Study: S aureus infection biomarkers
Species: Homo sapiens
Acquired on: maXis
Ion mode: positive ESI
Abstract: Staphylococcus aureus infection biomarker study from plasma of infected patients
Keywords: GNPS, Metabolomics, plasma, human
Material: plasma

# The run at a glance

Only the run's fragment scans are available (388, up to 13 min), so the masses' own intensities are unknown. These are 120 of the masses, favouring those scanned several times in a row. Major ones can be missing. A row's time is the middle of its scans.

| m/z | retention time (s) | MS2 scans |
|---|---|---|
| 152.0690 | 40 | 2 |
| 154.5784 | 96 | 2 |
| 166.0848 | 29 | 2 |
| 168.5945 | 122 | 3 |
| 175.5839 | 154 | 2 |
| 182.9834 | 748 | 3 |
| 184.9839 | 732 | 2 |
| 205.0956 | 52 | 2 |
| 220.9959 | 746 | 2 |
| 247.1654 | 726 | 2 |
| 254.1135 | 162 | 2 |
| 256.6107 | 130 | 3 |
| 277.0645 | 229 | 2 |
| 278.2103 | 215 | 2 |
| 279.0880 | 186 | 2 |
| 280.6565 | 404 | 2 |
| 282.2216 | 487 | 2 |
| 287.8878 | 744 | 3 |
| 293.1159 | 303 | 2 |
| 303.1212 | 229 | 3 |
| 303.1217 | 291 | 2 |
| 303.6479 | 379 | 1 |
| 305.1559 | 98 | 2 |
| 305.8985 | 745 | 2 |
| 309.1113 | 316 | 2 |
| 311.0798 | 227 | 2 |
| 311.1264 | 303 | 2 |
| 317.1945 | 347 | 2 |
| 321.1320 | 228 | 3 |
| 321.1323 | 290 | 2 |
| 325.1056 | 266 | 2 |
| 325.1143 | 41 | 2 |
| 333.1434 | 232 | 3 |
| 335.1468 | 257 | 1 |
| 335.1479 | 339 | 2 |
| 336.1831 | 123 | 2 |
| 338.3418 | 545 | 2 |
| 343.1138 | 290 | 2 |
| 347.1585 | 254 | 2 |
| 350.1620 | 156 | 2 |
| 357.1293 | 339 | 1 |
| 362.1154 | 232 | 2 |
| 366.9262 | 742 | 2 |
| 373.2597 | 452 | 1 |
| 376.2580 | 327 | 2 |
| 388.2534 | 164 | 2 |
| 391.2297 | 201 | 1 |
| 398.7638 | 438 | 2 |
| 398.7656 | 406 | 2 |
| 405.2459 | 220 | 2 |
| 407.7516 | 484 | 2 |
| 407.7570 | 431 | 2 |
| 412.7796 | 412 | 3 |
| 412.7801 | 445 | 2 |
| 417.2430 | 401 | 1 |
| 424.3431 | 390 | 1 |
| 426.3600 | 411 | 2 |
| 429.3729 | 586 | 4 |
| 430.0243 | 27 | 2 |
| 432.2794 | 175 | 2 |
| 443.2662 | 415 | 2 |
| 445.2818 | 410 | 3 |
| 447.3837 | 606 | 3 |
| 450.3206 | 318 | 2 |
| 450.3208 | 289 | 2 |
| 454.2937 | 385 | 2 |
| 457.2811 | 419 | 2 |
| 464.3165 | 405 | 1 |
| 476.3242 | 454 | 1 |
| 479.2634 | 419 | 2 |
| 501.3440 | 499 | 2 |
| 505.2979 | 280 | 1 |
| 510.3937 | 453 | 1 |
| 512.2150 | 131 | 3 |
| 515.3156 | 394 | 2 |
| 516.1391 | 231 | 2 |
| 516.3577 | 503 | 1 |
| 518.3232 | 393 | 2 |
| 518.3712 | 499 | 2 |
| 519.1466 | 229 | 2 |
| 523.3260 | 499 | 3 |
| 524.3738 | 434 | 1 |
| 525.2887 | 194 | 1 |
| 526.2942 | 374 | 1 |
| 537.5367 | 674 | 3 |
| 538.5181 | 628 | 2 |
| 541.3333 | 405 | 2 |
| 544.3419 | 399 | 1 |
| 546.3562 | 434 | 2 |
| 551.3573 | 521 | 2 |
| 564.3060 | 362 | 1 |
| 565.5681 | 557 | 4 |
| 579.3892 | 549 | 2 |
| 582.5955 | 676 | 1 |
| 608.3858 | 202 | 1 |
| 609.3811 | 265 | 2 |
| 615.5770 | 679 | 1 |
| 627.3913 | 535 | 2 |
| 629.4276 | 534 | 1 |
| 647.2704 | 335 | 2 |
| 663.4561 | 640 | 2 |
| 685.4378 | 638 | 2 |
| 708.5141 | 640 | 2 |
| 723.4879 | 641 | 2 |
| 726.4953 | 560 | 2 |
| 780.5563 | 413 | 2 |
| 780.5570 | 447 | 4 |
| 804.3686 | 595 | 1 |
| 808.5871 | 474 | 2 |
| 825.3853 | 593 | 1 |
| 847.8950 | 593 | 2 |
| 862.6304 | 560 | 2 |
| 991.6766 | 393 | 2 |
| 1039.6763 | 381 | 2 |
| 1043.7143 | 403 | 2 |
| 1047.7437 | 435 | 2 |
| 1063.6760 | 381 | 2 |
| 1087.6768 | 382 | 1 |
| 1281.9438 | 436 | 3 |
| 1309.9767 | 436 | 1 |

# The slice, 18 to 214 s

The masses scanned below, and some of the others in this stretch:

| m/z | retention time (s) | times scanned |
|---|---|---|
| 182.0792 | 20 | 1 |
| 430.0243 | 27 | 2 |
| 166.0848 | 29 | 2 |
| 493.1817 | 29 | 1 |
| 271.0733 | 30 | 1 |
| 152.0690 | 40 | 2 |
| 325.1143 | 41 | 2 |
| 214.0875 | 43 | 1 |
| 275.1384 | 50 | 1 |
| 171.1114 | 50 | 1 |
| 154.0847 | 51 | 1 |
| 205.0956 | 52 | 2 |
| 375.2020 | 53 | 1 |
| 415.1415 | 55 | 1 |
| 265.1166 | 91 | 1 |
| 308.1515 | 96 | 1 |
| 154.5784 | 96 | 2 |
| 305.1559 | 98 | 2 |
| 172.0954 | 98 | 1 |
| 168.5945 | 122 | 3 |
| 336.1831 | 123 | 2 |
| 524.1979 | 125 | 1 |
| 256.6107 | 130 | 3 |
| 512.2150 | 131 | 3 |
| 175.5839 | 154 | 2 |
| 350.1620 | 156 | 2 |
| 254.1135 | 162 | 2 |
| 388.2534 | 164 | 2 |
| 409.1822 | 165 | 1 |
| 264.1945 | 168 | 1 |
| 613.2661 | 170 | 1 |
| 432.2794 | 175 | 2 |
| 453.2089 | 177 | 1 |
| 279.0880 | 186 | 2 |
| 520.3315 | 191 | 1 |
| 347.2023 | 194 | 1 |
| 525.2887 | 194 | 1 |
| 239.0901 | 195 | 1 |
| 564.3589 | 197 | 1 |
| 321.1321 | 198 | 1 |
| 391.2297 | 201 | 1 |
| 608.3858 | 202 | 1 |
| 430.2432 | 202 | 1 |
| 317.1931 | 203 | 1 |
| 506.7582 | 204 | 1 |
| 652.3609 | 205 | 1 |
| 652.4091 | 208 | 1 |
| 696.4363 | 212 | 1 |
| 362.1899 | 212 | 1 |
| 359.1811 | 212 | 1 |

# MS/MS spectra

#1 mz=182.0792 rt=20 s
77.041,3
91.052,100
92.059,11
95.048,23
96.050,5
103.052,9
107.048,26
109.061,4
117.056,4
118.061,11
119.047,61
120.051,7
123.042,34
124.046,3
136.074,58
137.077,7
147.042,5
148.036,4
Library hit: Tyrosine; C9H11NO3; [M+H]+; NC(Cc1ccc(O)cc1)C(=O)O. Ambiguous: 3-Hydroxyphenylalanine (NC(Cc1cccc(O)c1)C(=O)O) fits too.
Peak assignments: m/z 91.052 C7H7+ loss of C2H5NO3; m/z 95.048 C6H7O+ loss of C3H5NO2; m/z 107.048 C7H7O+ loss of C2H5NO2; m/z 119.047 C8H7O+ loss of CH5NO2; m/z 123.042 C7H7O2+ loss of C2H5NO; m/z 136.074 C8H10NO+ loss of CH2O2

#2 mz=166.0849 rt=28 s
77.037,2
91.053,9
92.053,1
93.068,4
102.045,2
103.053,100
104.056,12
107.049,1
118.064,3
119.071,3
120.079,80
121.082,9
[M+H]+ of C9H11NO2; best candidate, uncertain: Phenylalanine, NC(Cc1ccccc1)C(=O)O. A better scan would help confirm this. Estimated probability 0.59.
Peak assignments: m/z 91.053 C7H7+ loss of C2H5NO2; m/z 93.068 C7H9+ loss of C2H3NO2; m/z 103.053 C8H7+ loss of CH5NO2; m/z 120.079 C8H10N+ loss of CH2O2
Possible structures for C9H11NO2 [M+H]+ (probability): Phenylalanine, NC(Cc1ccccc1)C(=O)O: 0.59; not listed: 0.41

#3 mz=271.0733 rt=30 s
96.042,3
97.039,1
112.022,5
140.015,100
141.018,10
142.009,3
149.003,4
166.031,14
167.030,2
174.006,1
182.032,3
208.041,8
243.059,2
[M+H]+ of C11H14N2O4S, probably 3-(Cystein-S-yl)paracetamol, CC(=O)Nc1ccc(O)c(SCC(N)C(=O)O)c1. Estimated probability 0.75.
Peak assignments: m/z 112.022 C5H6NS+; m/z 140.015 C6H6NOS+; m/z 149.003 C8H5OS+; m/z 166.031 C8H8NOS+; m/z 208.041 C10H10NO2S+ loss of CH5NO2
Possible structures for C11H14N2O4S [M+H]+ (probability): 3-(Cystein-S-yl)paracetamol, CC(=O)Nc1ccc(O)c(SCC(N)C(=O)O)c1: 0.75; not listed: 0.25

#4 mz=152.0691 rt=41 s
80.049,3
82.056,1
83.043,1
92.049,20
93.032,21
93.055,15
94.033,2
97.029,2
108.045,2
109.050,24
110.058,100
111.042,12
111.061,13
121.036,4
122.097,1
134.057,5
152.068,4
[M+H]+ of C8H9NO2: Acetaminophen, CC(=O)Nc1ccc(O)cc1. Estimated probability 0.95.
Peak assignments: m/z 92.049 C6H6N+ loss of C2H4O2; m/z 93.032 C6H5O+ (*c1ccc(O)cc1); m/z 110.058 C6H8NO+ loss of C2H2O; m/z 111.042 C6H7O2+ loss of C2H3N; m/z 152.068 C8H10NO2+ precursor
Possible structures for C8H9NO2 [M+H]+ (probability): Acetaminophen, CC(=O)Nc1ccc(O)cc1: 0.95; not listed: 0.05

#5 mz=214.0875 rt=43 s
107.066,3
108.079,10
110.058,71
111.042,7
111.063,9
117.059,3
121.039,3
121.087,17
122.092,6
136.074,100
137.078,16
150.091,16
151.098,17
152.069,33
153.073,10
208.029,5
Likely formula C10H15NO2S ([M+H]+, ion C10H16NO2S+). Estimated probability 0.93.
Peak assignments: m/z 108.079 C7H10N+; m/z 110.058 C6H8NO+; m/z 111.042 C6H7O2+; m/z 136.074 C8H10NO+ loss of C2H6OS; m/z 150.091 C9H12NO+ loss of CH4OS; m/z 152.069 C8H10NO2+ loss of C2H6S
Possible structures for C10H15NO2S [M+H]+ (probability): 4-methoxy-3,5-dimethyl-2-(methylsulfinylmethyl)pyridine, COc1c(C)cnc(CS(C)=O)c1C: 0.36; not listed: 0.64

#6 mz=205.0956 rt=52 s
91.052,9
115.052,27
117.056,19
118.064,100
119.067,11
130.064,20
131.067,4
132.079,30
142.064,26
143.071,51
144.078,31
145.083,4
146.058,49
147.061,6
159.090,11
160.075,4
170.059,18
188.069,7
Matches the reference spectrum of Tryptophan. Formula C11H12N2O2, ion [M+H]+, structure [nH]1cc(CC(N)C(=O)O)c2ccccc12.
Peak assignments: m/z 91.052 C7H7+; m/z 115.052 C9H7+ loss of C2H6N2O2; m/z 118.064 C8H8N+ (*c1c[nH]c2ccccc12); m/z 130.064 C9H8N+ indolylmethyl (quinolinium); m/z 132.079 C9H10N+ (*Cc1c[nH]c2ccccc12); m/z 142.064 C10H8N+ loss of CH5NO2; m/z 144.078 C10H10N+ loss of CH3NO2; m/z 146.058 C9H8NO+ loss of C2H5NO; m/z 159.090 C10H11N2+ tryptophan immonium; m/z 170.059 C11H8NO+ loss of H2O + NH3; m/z 188.069 C11H10NO2+ loss of NH3

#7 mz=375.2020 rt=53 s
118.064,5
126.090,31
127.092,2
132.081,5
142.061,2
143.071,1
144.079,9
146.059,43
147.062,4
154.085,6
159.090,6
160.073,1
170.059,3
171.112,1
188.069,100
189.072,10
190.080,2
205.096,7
Tentative formulas, best first: C19H27N4O4+ 0.18. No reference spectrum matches.

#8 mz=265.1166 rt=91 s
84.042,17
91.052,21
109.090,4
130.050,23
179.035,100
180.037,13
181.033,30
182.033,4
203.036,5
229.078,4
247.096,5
[M+H]+ of C13H16N2O4; a weak lead is Phenylacetylglutamine, NC(=O)CCC(NC(=O)Cc1ccccc1)C(=O)O or something close to it. A better scan would help confirm this. Estimated probability 0.69.
Peak assignments: m/z 84.042 C4H6NO+; m/z 91.052 C7H7+; m/z 130.050 C5H8NO3+
Possible structures for C13H16N2O4 [M+H]+ (probability): Phenylacetylglutamine, NC(=O)CCC(NC(=O)Cc1ccccc1)C(=O)O: 0.19; not listed: 0.81

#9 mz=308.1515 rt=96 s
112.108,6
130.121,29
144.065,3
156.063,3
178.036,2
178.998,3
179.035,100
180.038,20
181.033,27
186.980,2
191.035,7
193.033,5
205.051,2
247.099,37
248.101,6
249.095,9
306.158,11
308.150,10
Tentative formulas, best first: C13H26NO5S+ 0.13. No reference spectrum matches.

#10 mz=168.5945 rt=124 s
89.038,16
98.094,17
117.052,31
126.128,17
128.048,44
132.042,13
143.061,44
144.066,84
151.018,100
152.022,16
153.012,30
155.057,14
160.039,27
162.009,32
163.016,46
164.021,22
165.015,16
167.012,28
Formula: undetermined. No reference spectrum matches.

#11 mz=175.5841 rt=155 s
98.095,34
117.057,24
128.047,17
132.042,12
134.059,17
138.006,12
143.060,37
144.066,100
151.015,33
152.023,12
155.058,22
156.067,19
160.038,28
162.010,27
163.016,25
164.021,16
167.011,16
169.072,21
Formula: undetermined. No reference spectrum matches.

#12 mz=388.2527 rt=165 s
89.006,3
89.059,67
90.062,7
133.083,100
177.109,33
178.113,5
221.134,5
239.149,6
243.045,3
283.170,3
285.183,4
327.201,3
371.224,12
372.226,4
[M+NH4]+ of C16H34O9, probably Octaethylene glycol, OCCOCCOCCOCCOCCOCCOCCOCCO. Estimated probability 0.88.
Peak assignments: m/z 89.059 C4H9O2+ (*CCOCCO); m/z 133.083 C6H13O3+ (*CCOCCOCCO); m/z 177.109 C8H17O4+ (*CCOCCOCCOCCO); m/z 239.149 C10H23O6+ (*OCCOCCOCCOCCOCCO); m/z 371.224 C16H35O9+ loss of NH3
Possible structures for C16H34O9 [M+NH4]+ (probability): Octaethylene glycol, OCCOCCOCCOCCOCCOCCOCCOCCO: 0.88; not listed: 0.12

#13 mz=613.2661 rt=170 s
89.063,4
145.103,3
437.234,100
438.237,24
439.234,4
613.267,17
Ion formula probably C24H46NaO16+. This ion alone may not settle the call. Estimated probability 0.87.

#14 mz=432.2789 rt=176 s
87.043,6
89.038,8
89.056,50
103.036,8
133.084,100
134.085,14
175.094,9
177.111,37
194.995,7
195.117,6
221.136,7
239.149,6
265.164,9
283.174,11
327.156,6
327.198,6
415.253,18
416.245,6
[M+NH4]+ of C18H38O10, probably Nonaethylene glycol, OCCOCCOCCOCCOCCOCCOCCOCCOCCO. Estimated probability 0.85.
Peak assignments: m/z 87.043 C4H7O2+; m/z 89.038 C7H5+; m/z 133.084 C6H13O3+ (*CCOCCOCCO); m/z 175.094 C8H15O4+; m/z 177.111 C8H17O4+ (*CCOCCOCCOCCO); m/z 195.117 C15H15+; m/z 221.136 C10H21O5+ (*CCOCCOCCOCCOCCO); m/z 239.149 C10H23O6+ (*OCCOCCOCCOCCOCCO); m/z 283.174 C12H27O7+ (*OCCOCCOCCOCCOCCOCCO); m/z 327.198 C14H31O8+ (*OCCOCCOCCOCCOCCOCCOCCO); m/z 415.253 C18H39O10+ loss of NH3; m/z 416.245 C17H38NO10+ loss of CH4
Possible structures for C18H38O10 [M+NH4]+ (probability): Nonaethylene glycol, OCCOCCOCCOCCOCCOCCOCCOCCOCCO: 0.85; not listed: 0.15

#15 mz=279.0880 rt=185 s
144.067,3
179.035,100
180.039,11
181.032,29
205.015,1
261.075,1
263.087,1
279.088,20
Likely formula C14H15ClN2O2 ([M+H]+, ion C14H16ClN2O2+). Estimated probability 0.79.
Peak assignments: m/z 179.035 C9H8ClN2+; m/z 279.088 C14H16ClN2O2+ precursor
Possible structures for C14H15ClN2O2 [M+H]+ (probability): 4-[(5-chloroquinolin-8-yl)amino]pentanoic acid, CC(CCC(=O)O)Nc1ccc(Cl)c2cccnc12: 0.13; 4-[(7-chloroquinolin-4-yl)amino]pentanoic acid, CC(CCC(=O)O)Nc1ccnc2cc(Cl)ccc12: 0.12; not listed: 0.75

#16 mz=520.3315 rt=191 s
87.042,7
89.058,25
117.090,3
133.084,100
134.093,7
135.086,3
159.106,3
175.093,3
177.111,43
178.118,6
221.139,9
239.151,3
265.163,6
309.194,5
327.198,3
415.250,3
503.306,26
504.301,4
Tentative: undecaethylene glycol (C22H46O12, [M+NH4]+), OCCOCCOCCOCCOCCOCCOCCOCCOCCOCCOCCO, or a close isomer.
Peak assignments: m/z 87.042 C4H7O2+; m/z 89.058 C4H9O2+; m/z 133.084 C6H13O3+; m/z 177.111 C8H17O4+; m/z 503.306 C22H47O12+ loss of NH3

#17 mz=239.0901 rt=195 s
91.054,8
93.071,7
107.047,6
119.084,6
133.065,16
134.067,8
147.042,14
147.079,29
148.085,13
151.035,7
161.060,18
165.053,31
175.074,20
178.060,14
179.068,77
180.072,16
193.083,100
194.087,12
Likely formula C12H14O5 ([M+H]+, ion C12H15O5+). Estimated probability 0.77.
Peak assignments: m/z 91.054 C7H7+; m/z 93.071 C7H9+; m/z 107.047 C7H7O+; m/z 119.084 C9H11+; m/z 133.065 C9H9O+; m/z 147.042 C9H7O2+ loss of C3H8O3; m/z 147.079 C10H11O+ loss of C2H4O4; m/z 161.060 C10H9O2+ loss of C2H6O3; m/z 165.053 C9H9O3+ loss of C3H6O2; m/z 175.074 C11H11O2+ loss of CH2O2 + H2O; m/z 179.068 C10H11O3+ loss of C2H4O2; m/z 193.083 C11H13O3+ loss of CH2O2
Possible structures for C12H14O5 [M+H]+ (probability): 3-carboxy-4-methyl-5-propylene-2-furanpropanoic acid, CC=Cc1oc(CCC(=O)O)c(C(=O)O)c1C: 0.40; 3,4-dimethyl-5-carboxyethyl-2-furanacrylic acid, Cc1c(C=CC(=O)O)oc(CCC(=O)O)c1C: 0.05; not listed: 0.55

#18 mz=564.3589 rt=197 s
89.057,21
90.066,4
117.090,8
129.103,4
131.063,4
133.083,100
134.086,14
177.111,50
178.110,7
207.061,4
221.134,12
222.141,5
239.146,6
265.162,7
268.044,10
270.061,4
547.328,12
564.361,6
[M+NH4]+ of C24H50O13. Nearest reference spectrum dodecaethylene glycol, OCCOCCOCCOCCOCCOCCOCCOCCOCCOCCOCCOCCO; the fit is partial, so an isomer is as likely.
Peak assignments: m/z 117.090 C6H13O2+; m/z 133.083 C6H13O3+; m/z 177.111 C8H17O4+; m/z 265.162 C12H25O6+; m/z 564.361 C24H54NO13+ precursor

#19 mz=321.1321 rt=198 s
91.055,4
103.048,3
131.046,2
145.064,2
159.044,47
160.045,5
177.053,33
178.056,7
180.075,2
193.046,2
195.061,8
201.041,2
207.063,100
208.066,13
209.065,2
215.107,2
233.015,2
[M+H]+, C17H20O6, COc1c(C)c2c(c(O)c1CC=C(C)CCC(=O)O)C(=O)OC2, mycophenolic acid [level 2].
Peak assignments: m/z 159.044 C10H7O2+; m/z 177.053 C10H9O3+; m/z 195.061 C10H11O4+ (*c1c(O)c2c(c(C)c1OC)COC2=O); m/z 207.063 C11H11O4+ (*Cc1c(O)c2c(c(C)c1OC)COC2=O); m/z 215.107 C14H15O2+

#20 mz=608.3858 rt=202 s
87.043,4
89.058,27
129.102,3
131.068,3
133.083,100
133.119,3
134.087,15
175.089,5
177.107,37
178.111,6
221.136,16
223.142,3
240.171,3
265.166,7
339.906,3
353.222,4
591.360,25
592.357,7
[M+NH4]+ of C26H54O14, probably HO-PEG13-OH, OCCOCCOCCOCCOCCOCCOCCOCCOCCOCCOCCOCCOCCO. Estimated probability 0.83.
Peak assignments: m/z 87.043 C4H7O2+; m/z 89.058 C4H9O2+ (*CCOCCO); m/z 133.083 C6H13O3+ (*CCOCCOCCO); m/z 221.136 C10H21O5+ (*CCOCCOCCOCCOCCO); m/z 591.360 C26H55O14+ loss of NH3
Possible structures for C26H54O14 [M+NH4]+ (probability): HO-PEG13-OH, OCCOCCOCCOCCOCCOCCOCCOCCOCCOCCOCCOCCOCCO: 0.83; not listed: 0.17

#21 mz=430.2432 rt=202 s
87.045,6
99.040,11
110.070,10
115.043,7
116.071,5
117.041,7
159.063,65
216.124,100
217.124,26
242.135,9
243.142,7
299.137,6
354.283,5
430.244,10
[M+H]+ of C21H35NO8, probably COC(=O)CCC(=O)OCCN1C(C)(C)CC(OC(=O)CCC(=O)OC)CC1(C)C. Estimated probability 0.75.
Peak assignments: m/z 87.045 C4H7O2+ (*CCC(=O)OC); m/z 116.071 C5H10NO2+; m/z 159.063 C7H11O4+ (*CCOC(=O)CCC(=O)OC); m/z 216.124 C10H18NO4+; m/z 242.135 C12H20NO4+; m/z 430.244 C21H36NO8+ precursor
Possible structures for C21H35NO8 [M+H]+ (probability): COC(=O)CCC(=O)OCCN1C(C)(C)CC(OC(=O)CCC(=O)OC)CC1(C)C: 0.75; not listed: 0.25

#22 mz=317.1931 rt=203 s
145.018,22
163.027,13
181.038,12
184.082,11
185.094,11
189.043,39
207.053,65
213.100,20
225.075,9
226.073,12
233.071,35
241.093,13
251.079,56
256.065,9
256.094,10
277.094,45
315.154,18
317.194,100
Formula: undetermined. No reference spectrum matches.

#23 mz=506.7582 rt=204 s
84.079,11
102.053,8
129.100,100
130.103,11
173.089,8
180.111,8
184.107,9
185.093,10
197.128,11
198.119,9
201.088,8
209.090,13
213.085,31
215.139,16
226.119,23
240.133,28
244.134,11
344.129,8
By mass alone: 102.053 C4H8NO2+, 84.079 C5H10N+. Formula: undetermined. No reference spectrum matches.

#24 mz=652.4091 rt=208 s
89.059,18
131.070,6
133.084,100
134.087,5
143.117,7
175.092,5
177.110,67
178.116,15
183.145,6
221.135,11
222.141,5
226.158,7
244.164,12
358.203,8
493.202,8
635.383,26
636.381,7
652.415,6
[M+NH4]+ of C28H58O15, probably HO-PEG14-OH, OCCOCCOCCOCCOCCOCCOCCOCCOCCOCCOCCOCCOCCOCCO. Estimated probability 0.81. Class: Organooxygen compounds.
Peak assignments: m/z 89.059 C4H9O2+ (*CCOCCO); m/z 131.070 C6H11O3+; m/z 133.084 C6H13O3+ (*CCOCCOCCO); m/z 177.110 C8H17O4+ (*CCOCCOCCOCCO); m/z 221.135 C10H21O5+ (*CCOCCOCCOCCOCCO); m/z 226.158 C16H20N+; m/z 358.203 C14H32NO9+; m/z 635.383 C28H59O15+ loss of NH3; m/z 636.381 C27H58NO15+ loss of CH4
Possible structures for C28H58O15 [M+NH4]+ (probability): HO-PEG14-OH, OCCOCCOCCOCCOCCOCCOCCOCCOCCOCCOCCOCCOCCOCCO: 0.81; not listed: 0.19

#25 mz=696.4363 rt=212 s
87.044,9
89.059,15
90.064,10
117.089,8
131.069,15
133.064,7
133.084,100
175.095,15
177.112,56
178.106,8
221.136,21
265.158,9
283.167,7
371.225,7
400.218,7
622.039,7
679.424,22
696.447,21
[M+NH4]+ of C30H62O16; best candidate, uncertain: HO-PEG15-OH, OCCOCCOCCOCCOCCOCCOCCOCCOCCOCCOCCOCCOCCOCCOCCO. Estimated probability 0.57.
Peak assignments: m/z 87.044 C4H7O2+; m/z 89.059 C4H9O2+; m/z 117.089 C6H13O2+; m/z 131.069 C6H11O3+; m/z 133.064 C9H9O+; m/z 133.084 C6H13O3+; m/z 175.095 C8H15O4+; m/z 177.112 C8H17O4+; m/z 178.106 C7H16NO4+; m/z 221.136 C10H21O5+; m/z 265.158 C19H21O+; m/z 283.167 C19H23O2+; m/z 371.225 C16H35O9+
Possible structures for C30H62O16 [M+NH4]+ (probability): HO-PEG15-OH, OCCOCCOCCOCCOCCOCCOCCOCCOCCOCCOCCOCCOCCOCCOCCO: 0.57; not listed: 0.43

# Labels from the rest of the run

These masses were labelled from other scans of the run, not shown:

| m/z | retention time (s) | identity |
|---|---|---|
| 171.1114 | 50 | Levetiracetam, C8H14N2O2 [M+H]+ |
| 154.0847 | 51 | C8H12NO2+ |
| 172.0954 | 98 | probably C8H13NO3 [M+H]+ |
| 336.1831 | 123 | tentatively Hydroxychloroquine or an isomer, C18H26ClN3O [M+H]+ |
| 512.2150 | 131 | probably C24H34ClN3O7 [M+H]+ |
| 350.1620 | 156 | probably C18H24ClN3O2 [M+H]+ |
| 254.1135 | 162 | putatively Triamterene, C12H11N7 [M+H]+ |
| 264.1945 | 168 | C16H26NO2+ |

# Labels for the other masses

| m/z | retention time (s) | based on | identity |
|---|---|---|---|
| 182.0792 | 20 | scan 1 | putatively Tyrosine or an isomer, C9H11NO3 [M+H]+ |
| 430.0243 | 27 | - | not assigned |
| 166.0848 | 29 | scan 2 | tentatively Phenylalanine, C9H11NO2 [M+H]+ |
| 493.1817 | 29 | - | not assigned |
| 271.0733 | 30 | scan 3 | likely 3-(Cystein-S-yl)paracetamol, C11H14N2O4S [M+H]+ |
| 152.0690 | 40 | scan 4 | Acetaminophen, C8H9NO2 [M+H]+ |
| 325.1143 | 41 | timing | probably [2M+Na]+ of the molecule that gives 152.0690 (Acetaminophen) |
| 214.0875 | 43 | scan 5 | probably C10H15NO2S [M+H]+ |
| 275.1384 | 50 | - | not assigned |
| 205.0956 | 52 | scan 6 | putatively Tryptophan, C11H12N2O2 [M+H]+ |
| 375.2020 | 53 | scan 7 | not assigned |
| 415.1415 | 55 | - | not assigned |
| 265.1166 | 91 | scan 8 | tentatively Phenylacetylglutamine or an isomer, C13H16N2O4 [M+H]+ |
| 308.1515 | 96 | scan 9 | not assigned |
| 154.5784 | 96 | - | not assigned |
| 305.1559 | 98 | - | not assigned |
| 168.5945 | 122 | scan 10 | not assigned |
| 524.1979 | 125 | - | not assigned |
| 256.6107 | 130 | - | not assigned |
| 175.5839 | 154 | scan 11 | not assigned |
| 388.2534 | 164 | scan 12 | likely Octaethylene glycol, C16H34O9 [M+NH4]+, usually a lab contaminant |
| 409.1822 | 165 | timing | probably [M+K]+ of the molecule that gives 388.2534 (likely Octaethylene glycol), usually a lab contaminant |
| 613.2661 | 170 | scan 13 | tentatively C24H46NaO16+ |
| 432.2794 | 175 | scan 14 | likely Nonaethylene glycol, C18H38O10 [M+NH4]+, usually a lab contaminant |
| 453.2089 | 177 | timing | probably [M+K]+ of the molecule that gives 432.2794 (likely Nonaethylene glycol), usually a lab contaminant |
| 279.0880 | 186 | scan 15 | probably C14H15ClN2O2 [M+H]+ |
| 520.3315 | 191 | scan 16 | tentatively undecaethylene glycol or an isomer, C22H46O12 [M+NH4]+, usually a lab contaminant |
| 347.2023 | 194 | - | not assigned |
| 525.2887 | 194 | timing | probably [M+Na]+ of the molecule that gives 520.3315 (tentatively undecaethylene glycol or an isomer), usually a lab contaminant |
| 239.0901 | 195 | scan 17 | probably C12H14O5 [M+H]+ |
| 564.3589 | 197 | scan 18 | tentatively dodecaethylene glycol or an isomer, C24H50O13 [M+NH4]+, usually a lab contaminant |
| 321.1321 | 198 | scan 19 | putatively mycophenolic acid, C17H20O6 [M+H]+ |
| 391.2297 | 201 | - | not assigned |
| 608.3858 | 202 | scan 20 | likely HO-PEG13-OH, C26H54O14 [M+NH4]+, usually a lab contaminant |
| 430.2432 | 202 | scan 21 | likely COC(=O)CCC(=O)OCCN1C(C)(C)CC(OC(=O)CCC(=O)OC)CC1(C)C, C21H35NO8 [M+H]+, usually a lab contaminant |
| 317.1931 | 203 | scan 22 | not assigned |
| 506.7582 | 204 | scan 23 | not assigned |
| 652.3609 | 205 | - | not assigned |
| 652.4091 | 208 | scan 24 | likely HO-PEG14-OH, C28H58O15 [M+NH4]+, usually a lab contaminant |
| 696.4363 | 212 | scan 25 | tentatively HO-PEG15-OH, C30H62O16 [M+NH4]+, usually a lab contaminant |
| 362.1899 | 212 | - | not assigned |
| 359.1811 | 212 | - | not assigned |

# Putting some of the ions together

- At 40 s, 2 masses probably come from one molecule, Acetaminophen (C8H9NO2): 152.0690 [M+H]+ and 325.1143 [2M+Na]+.
- At 164 s, 2 masses probably come from one molecule, likely Octaethylene glycol (C16H34O9), usually a lab contaminant: 388.2534 [M+NH4]+ and 409.1822 [M+K]+.
- At 175 s, 2 masses probably come from one molecule, likely Nonaethylene glycol (C18H38O10), usually a lab contaminant: 432.2794 [M+NH4]+ and 453.2089 [M+K]+.
- At 191 s, 2 masses probably come from one molecule, tentatively undecaethylene glycol or an isomer (C22H46O12), usually a lab contaminant: 520.3315 [M+NH4]+ and 525.2887 [M+Na]+.